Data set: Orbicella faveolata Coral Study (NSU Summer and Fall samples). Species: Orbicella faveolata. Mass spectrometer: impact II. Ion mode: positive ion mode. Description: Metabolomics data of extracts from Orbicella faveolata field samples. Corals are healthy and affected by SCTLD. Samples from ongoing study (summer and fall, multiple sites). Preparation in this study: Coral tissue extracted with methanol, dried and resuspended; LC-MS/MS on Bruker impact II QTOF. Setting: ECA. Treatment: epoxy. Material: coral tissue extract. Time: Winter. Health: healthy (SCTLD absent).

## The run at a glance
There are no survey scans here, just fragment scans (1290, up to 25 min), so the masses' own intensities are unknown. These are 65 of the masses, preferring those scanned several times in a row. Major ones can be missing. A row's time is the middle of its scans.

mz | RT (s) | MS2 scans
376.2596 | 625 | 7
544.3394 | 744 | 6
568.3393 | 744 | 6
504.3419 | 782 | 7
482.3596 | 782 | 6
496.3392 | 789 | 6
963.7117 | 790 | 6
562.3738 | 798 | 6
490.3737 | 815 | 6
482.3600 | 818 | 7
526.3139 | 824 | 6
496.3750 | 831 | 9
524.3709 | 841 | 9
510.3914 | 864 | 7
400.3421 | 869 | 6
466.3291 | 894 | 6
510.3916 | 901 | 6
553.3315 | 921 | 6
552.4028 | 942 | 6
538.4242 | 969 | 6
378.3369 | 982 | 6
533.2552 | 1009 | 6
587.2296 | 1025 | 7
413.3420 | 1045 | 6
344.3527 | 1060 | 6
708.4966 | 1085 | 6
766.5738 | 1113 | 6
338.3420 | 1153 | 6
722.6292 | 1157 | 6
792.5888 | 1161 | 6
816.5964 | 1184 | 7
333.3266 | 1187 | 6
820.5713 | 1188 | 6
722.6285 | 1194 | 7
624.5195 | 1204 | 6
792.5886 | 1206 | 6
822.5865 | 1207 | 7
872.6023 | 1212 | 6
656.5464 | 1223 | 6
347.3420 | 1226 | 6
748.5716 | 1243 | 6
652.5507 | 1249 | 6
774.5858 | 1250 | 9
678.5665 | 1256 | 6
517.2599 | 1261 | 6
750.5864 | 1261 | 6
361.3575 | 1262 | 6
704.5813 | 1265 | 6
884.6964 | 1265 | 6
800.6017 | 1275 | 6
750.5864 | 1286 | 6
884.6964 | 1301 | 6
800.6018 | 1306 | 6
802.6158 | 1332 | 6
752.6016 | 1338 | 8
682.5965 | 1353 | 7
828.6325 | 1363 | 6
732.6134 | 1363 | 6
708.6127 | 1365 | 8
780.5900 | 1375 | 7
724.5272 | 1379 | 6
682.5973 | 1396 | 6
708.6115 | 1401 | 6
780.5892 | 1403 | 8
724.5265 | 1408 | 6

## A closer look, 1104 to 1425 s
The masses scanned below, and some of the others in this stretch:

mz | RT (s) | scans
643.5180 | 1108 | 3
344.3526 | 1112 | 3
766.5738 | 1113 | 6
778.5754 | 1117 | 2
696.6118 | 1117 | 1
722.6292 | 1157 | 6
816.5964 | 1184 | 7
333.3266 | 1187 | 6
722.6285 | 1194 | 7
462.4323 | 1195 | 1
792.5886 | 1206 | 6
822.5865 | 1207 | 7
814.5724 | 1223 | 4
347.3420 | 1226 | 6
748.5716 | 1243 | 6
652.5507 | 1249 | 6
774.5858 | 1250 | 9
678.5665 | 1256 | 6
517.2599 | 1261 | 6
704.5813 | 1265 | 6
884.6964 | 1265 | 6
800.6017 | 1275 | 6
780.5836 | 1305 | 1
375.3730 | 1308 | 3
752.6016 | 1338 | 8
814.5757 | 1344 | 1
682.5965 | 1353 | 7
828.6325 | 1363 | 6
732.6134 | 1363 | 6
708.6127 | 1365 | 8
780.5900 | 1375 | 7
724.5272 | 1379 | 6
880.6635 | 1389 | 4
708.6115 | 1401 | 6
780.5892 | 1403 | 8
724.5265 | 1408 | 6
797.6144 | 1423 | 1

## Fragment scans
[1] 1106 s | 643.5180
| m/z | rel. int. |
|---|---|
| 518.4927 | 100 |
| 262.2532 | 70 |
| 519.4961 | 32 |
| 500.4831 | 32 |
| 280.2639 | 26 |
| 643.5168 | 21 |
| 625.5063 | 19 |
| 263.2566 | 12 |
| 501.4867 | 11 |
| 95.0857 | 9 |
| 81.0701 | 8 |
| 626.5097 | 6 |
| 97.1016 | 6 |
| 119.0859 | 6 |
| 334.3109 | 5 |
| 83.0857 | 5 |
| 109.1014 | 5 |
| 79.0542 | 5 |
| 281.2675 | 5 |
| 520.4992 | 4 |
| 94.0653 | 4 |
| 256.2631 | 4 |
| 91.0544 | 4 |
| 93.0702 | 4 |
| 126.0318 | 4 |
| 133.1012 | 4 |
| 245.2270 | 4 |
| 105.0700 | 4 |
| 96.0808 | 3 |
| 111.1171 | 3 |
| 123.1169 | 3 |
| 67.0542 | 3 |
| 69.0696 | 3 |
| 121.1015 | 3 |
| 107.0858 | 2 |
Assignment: Ion C36H72N2O5P+, likely [M+H]+ of C36H71N2O5P; structure open. Confidence 0.70.
Annotated peaks: 79.0542 = C6H7+; 81.0701 = C6H9+; 83.0857 = C6H11+; 91.0544 = C7H7+; 93.0702 = C7H9+; 94.0653 = C6H8N+; 95.0857 = C7H11+; 97.1016 = C7H13+; 109.1014 = C8H13+; 119.0859 = C9H11+; 126.0318 = C2H9NO3P+; 256.2631 = C16H34NO+; 262.2532 = C18H32N+; 280.2639 = C18H34NO+; 334.3109 = C22H40NO+; 500.4831 = C34H62NO+; 518.4927 = C34H64NO2+; 625.5063 = C36H70N2O4P+ loss of H2O; 643.5168 = precursor
Structure candidates for C36H71N2O5P [M+H]+, most likely first: CCCCCCCCCC=CCCC=CC(O)C(COP(=O)(O)CCN)NC(=O)CCCCCCCCCCCCCCC, p=0.57; other, p=0.43

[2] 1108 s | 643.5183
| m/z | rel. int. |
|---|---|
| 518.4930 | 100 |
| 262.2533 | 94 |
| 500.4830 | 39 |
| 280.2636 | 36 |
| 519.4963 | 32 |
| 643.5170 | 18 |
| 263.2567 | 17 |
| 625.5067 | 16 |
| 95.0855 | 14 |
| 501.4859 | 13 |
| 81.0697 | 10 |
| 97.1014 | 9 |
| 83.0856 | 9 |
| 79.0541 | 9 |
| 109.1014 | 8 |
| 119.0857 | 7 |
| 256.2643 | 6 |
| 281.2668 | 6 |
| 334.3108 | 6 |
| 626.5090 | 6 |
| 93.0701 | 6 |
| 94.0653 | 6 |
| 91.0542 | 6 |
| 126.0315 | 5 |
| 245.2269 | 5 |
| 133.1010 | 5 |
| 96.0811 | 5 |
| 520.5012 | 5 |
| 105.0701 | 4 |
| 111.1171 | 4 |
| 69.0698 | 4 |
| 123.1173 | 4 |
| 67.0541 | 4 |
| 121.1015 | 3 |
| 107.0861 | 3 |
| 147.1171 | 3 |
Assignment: Ion C36H72N2O5P+, likely [M+H]+ of C36H71N2O5P; structure open. Confidence 0.70.
Annotated peaks: 79.0541 = C6H7+; 81.0697 = C6H9+; 83.0856 = C6H11+; 91.0542 = C7H7+; 93.0701 = C7H9+; 94.0653 = C6H8N+; 95.0855 = C7H11+; 96.0811 = C6H10N+; 97.1014 = C7H13+; 105.0701 = C8H9+; 109.1014 = C8H13+; 119.0857 = C9H11+; 126.0315 = C2H9NO3P+; 133.1010 = C10H13+; 245.2269 = C18H29+; 256.2643 = C16H34NO+; 262.2533 = C18H32N+; 280.2636 = C18H34NO+; 334.3108 = C22H40NO+; 500.4830 = C34H62NO+; 518.4930 = C34H64NO2+; 625.5067 = C36H70N2O4P+ loss of H2O; 643.5170 = precursor
Structure candidates for C36H71N2O5P [M+H]+, most likely first: CCCCCCCCCC=CCCC=CC(O)C(COP(=O)(O)CCN)NC(=O)CCCCCCCCCCCCCCC, p=0.57; other, p=0.43

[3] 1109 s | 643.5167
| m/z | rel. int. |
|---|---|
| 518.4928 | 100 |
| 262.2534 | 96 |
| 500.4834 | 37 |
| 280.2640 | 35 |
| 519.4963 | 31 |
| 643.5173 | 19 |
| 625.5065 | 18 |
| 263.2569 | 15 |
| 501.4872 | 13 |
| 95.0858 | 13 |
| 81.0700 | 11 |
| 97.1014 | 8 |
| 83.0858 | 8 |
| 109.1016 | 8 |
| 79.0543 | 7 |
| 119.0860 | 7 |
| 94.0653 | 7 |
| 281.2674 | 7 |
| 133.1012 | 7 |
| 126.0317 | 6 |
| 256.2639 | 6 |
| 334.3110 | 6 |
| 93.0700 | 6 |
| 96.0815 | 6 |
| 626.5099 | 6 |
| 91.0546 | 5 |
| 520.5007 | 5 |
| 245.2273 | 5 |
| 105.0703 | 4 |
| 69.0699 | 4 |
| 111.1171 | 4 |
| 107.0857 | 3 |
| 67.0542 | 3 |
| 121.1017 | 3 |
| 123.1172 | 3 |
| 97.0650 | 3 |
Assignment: Ion C36H72N2O5P+, likely [M+H]+ of C36H71N2O5P; structure open. Confidence 0.70.
Annotated peaks: 69.0699 = C5H9+; 79.0543 = C6H7+; 81.0700 = C6H9+; 83.0858 = C6H11+; 91.0546 = C7H7+; 93.0700 = C7H9+; 94.0653 = C6H8N+; 95.0858 = C7H11+; 96.0815 = C6H10N+; 97.1014 = C7H13+; 105.0703 = C8H9+; 109.1016 = C8H13+; 119.0860 = C9H11+; 126.0317 = C2H9NO3P+; 133.1012 = C10H13+; 245.2273 = C18H29+; 256.2639 = C16H34NO+; 262.2534 = C18H32N+; 280.2640 = C18H34NO+; 334.3110 = C22H40NO+; 500.4834 = C34H62NO+; 518.4928 = C34H64NO2+; 625.5065 = C36H70N2O4P+ loss of H2O; 643.5173 = precursor
Structure candidates for C36H71N2O5P [M+H]+, most likely first: CCCCCCCCCC=CCCC=CC(O)C(COP(=O)(O)CCN)NC(=O)CCCCCCCCCCCCCCC, p=0.57; other, p=0.43

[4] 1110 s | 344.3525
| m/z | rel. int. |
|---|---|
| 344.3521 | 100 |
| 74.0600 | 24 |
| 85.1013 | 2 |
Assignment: Ion C21H46NO2+, likely [M+H]+ of C21H45NO2; structure open. Confidence 0.99.
Annotated peaks: 74.0600 = C3H8NO+; 85.1013 = C6H13+; 344.3521 = precursor
Structure candidates for C21H45NO2 [M+H]+, most likely first: 1-amino-3-octadecoxypropan-2-ol, CCCCCCCCCCCCCCCCCCOCC(O)CN, p=0.11; 2-amino-3-octadecoxypropan-1-ol, CCCCCCCCCCCCCCCCCCOCC(N)CO, p=0.04; other, p=0.85

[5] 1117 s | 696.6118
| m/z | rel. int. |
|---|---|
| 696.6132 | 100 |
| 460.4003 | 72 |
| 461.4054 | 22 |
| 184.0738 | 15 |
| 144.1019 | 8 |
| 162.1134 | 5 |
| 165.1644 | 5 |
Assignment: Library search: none. Tentative formulas, best first: C42H82NO6+, score 0.76. If C42H82NO6+: fragment formulas: 460.4003 C26H54NO5+, 165.1644 C12H21+, 162.1134 C7H16NO3+.

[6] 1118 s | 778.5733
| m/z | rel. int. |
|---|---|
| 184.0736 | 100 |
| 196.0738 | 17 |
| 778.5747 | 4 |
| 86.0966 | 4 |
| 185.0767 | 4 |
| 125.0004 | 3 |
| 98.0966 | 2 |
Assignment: Best ion formula, uncertain: C45H81NO7P+. Confidence 0.77.
Annotated peaks: 196.0738 = C6H15NO4P+; 778.5747 = precursor

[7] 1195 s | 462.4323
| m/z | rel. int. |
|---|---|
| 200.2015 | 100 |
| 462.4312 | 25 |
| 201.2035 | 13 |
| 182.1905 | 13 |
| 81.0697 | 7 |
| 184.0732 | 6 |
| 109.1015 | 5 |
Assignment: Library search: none. Tentative formulas, best first: C30H56NO2+, score 0.38. By mass alone: 81.0697 C6H9+.

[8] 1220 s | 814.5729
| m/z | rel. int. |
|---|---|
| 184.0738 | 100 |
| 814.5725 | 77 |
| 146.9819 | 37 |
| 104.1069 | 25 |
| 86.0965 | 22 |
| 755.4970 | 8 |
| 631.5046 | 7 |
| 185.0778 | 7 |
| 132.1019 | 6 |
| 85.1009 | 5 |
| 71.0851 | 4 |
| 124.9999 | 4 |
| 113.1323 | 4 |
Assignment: Best ion formula, uncertain: C46H82NNaO7P+. Confidence 0.87. Class: Glycerophospholipids.
Annotated peaks: 71.0851 = C5H11+; 85.1009 = C6H13+; 86.0965 = C5H12N+; 104.1069 = C5H14NO+; 132.1019 = C6H14NO2+; 146.9819 = C2H5NaO4P+; 755.4970 = C43H73NaO7P+ loss of C3H9N; 814.5725 = precursor

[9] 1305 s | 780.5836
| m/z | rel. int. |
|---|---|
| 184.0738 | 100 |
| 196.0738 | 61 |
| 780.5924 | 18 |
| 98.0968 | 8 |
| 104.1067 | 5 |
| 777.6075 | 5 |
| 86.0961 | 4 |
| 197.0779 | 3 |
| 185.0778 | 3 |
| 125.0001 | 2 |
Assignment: Best ion formula, uncertain: C45H83NO7P+.
Annotated peaks: 86.0961 = C5H12N+; 98.0968 = C6H12N+; 104.1067 = C5H14NO+; 196.0738 = C6H15NO4P+; 780.5924 = precursor

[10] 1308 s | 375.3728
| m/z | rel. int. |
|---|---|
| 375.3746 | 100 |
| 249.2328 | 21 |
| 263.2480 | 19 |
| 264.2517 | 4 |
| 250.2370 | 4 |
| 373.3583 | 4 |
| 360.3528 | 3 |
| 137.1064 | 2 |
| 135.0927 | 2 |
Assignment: Best ion formula, uncertain: C25H47N2+. Confidence 0.75.
Annotated peaks: 137.1064 = C8H13N2+; 249.2328 = C16H29N2+; 263.2480 = C17H31N2+; 375.3746 = precursor

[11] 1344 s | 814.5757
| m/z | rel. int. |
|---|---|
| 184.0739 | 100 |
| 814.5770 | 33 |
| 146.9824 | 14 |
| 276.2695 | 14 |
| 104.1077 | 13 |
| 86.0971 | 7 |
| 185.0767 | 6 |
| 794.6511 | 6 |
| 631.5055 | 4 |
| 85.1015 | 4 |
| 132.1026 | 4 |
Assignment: Best ion formula, uncertain: C46H82NNaO7P+. Confidence 0.87. Class: Glycerophospholipids.
Annotated peaks: 86.0971 = C5H12N+; 104.1077 = C5H14NO+; 146.9824 = C2H5NaO4P+; 276.2695 = C19H34N+; 814.5770 = precursor

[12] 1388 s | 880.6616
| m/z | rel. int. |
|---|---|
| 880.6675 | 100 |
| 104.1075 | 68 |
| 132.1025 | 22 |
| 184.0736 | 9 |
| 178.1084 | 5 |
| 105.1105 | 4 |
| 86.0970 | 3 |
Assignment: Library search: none. No formula scored well. By mass alone: 132.1025 C6H14NO2+, 104.1075 C5H14NO+.

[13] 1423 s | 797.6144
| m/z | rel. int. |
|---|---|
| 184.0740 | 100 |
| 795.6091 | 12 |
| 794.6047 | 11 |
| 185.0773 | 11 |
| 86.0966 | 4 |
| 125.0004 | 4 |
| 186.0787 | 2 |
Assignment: Best ion formula, uncertain: C45H86N2O7P+. This ion alone may not settle the call. Confidence 0.57.
Annotated peaks: 86.0966 = C5H12N+

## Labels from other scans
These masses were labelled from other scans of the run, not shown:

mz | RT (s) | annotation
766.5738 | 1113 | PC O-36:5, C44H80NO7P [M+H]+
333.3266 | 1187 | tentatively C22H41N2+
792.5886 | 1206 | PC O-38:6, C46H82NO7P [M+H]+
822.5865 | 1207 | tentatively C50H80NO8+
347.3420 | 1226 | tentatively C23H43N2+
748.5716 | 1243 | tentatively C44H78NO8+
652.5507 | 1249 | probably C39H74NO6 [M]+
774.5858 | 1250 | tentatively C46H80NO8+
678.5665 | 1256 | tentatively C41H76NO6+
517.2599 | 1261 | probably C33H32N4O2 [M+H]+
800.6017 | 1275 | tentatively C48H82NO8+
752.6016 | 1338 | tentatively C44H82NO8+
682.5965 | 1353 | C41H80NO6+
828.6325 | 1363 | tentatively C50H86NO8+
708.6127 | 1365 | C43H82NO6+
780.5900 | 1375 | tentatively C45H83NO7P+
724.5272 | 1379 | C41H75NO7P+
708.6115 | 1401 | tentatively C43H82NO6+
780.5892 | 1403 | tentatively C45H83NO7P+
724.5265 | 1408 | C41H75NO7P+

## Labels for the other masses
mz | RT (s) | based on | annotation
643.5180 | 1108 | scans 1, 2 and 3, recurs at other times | probably C36H71N2O5P [M+H]+ (perhaps background, or a peak's tail)
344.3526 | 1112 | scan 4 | probably C21H45NO2 [M+H]+
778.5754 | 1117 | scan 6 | tentatively C45H81NO7P+
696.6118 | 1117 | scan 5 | no label
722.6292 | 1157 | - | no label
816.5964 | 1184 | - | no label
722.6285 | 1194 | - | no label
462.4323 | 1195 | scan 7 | no label
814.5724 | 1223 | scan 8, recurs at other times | tentatively C46H82NNaO7P+ (perhaps background, or a peak's tail)
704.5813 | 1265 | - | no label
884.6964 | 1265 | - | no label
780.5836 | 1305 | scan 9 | tentatively C45H83NO7P+
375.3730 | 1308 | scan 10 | tentatively C25H47N2+
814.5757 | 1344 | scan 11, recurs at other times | tentatively C46H82NNaO7P+ (perhaps background, or a peak's tail)
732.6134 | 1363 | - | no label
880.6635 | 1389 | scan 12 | no label
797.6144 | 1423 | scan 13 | tentatively C45H86N2O7P+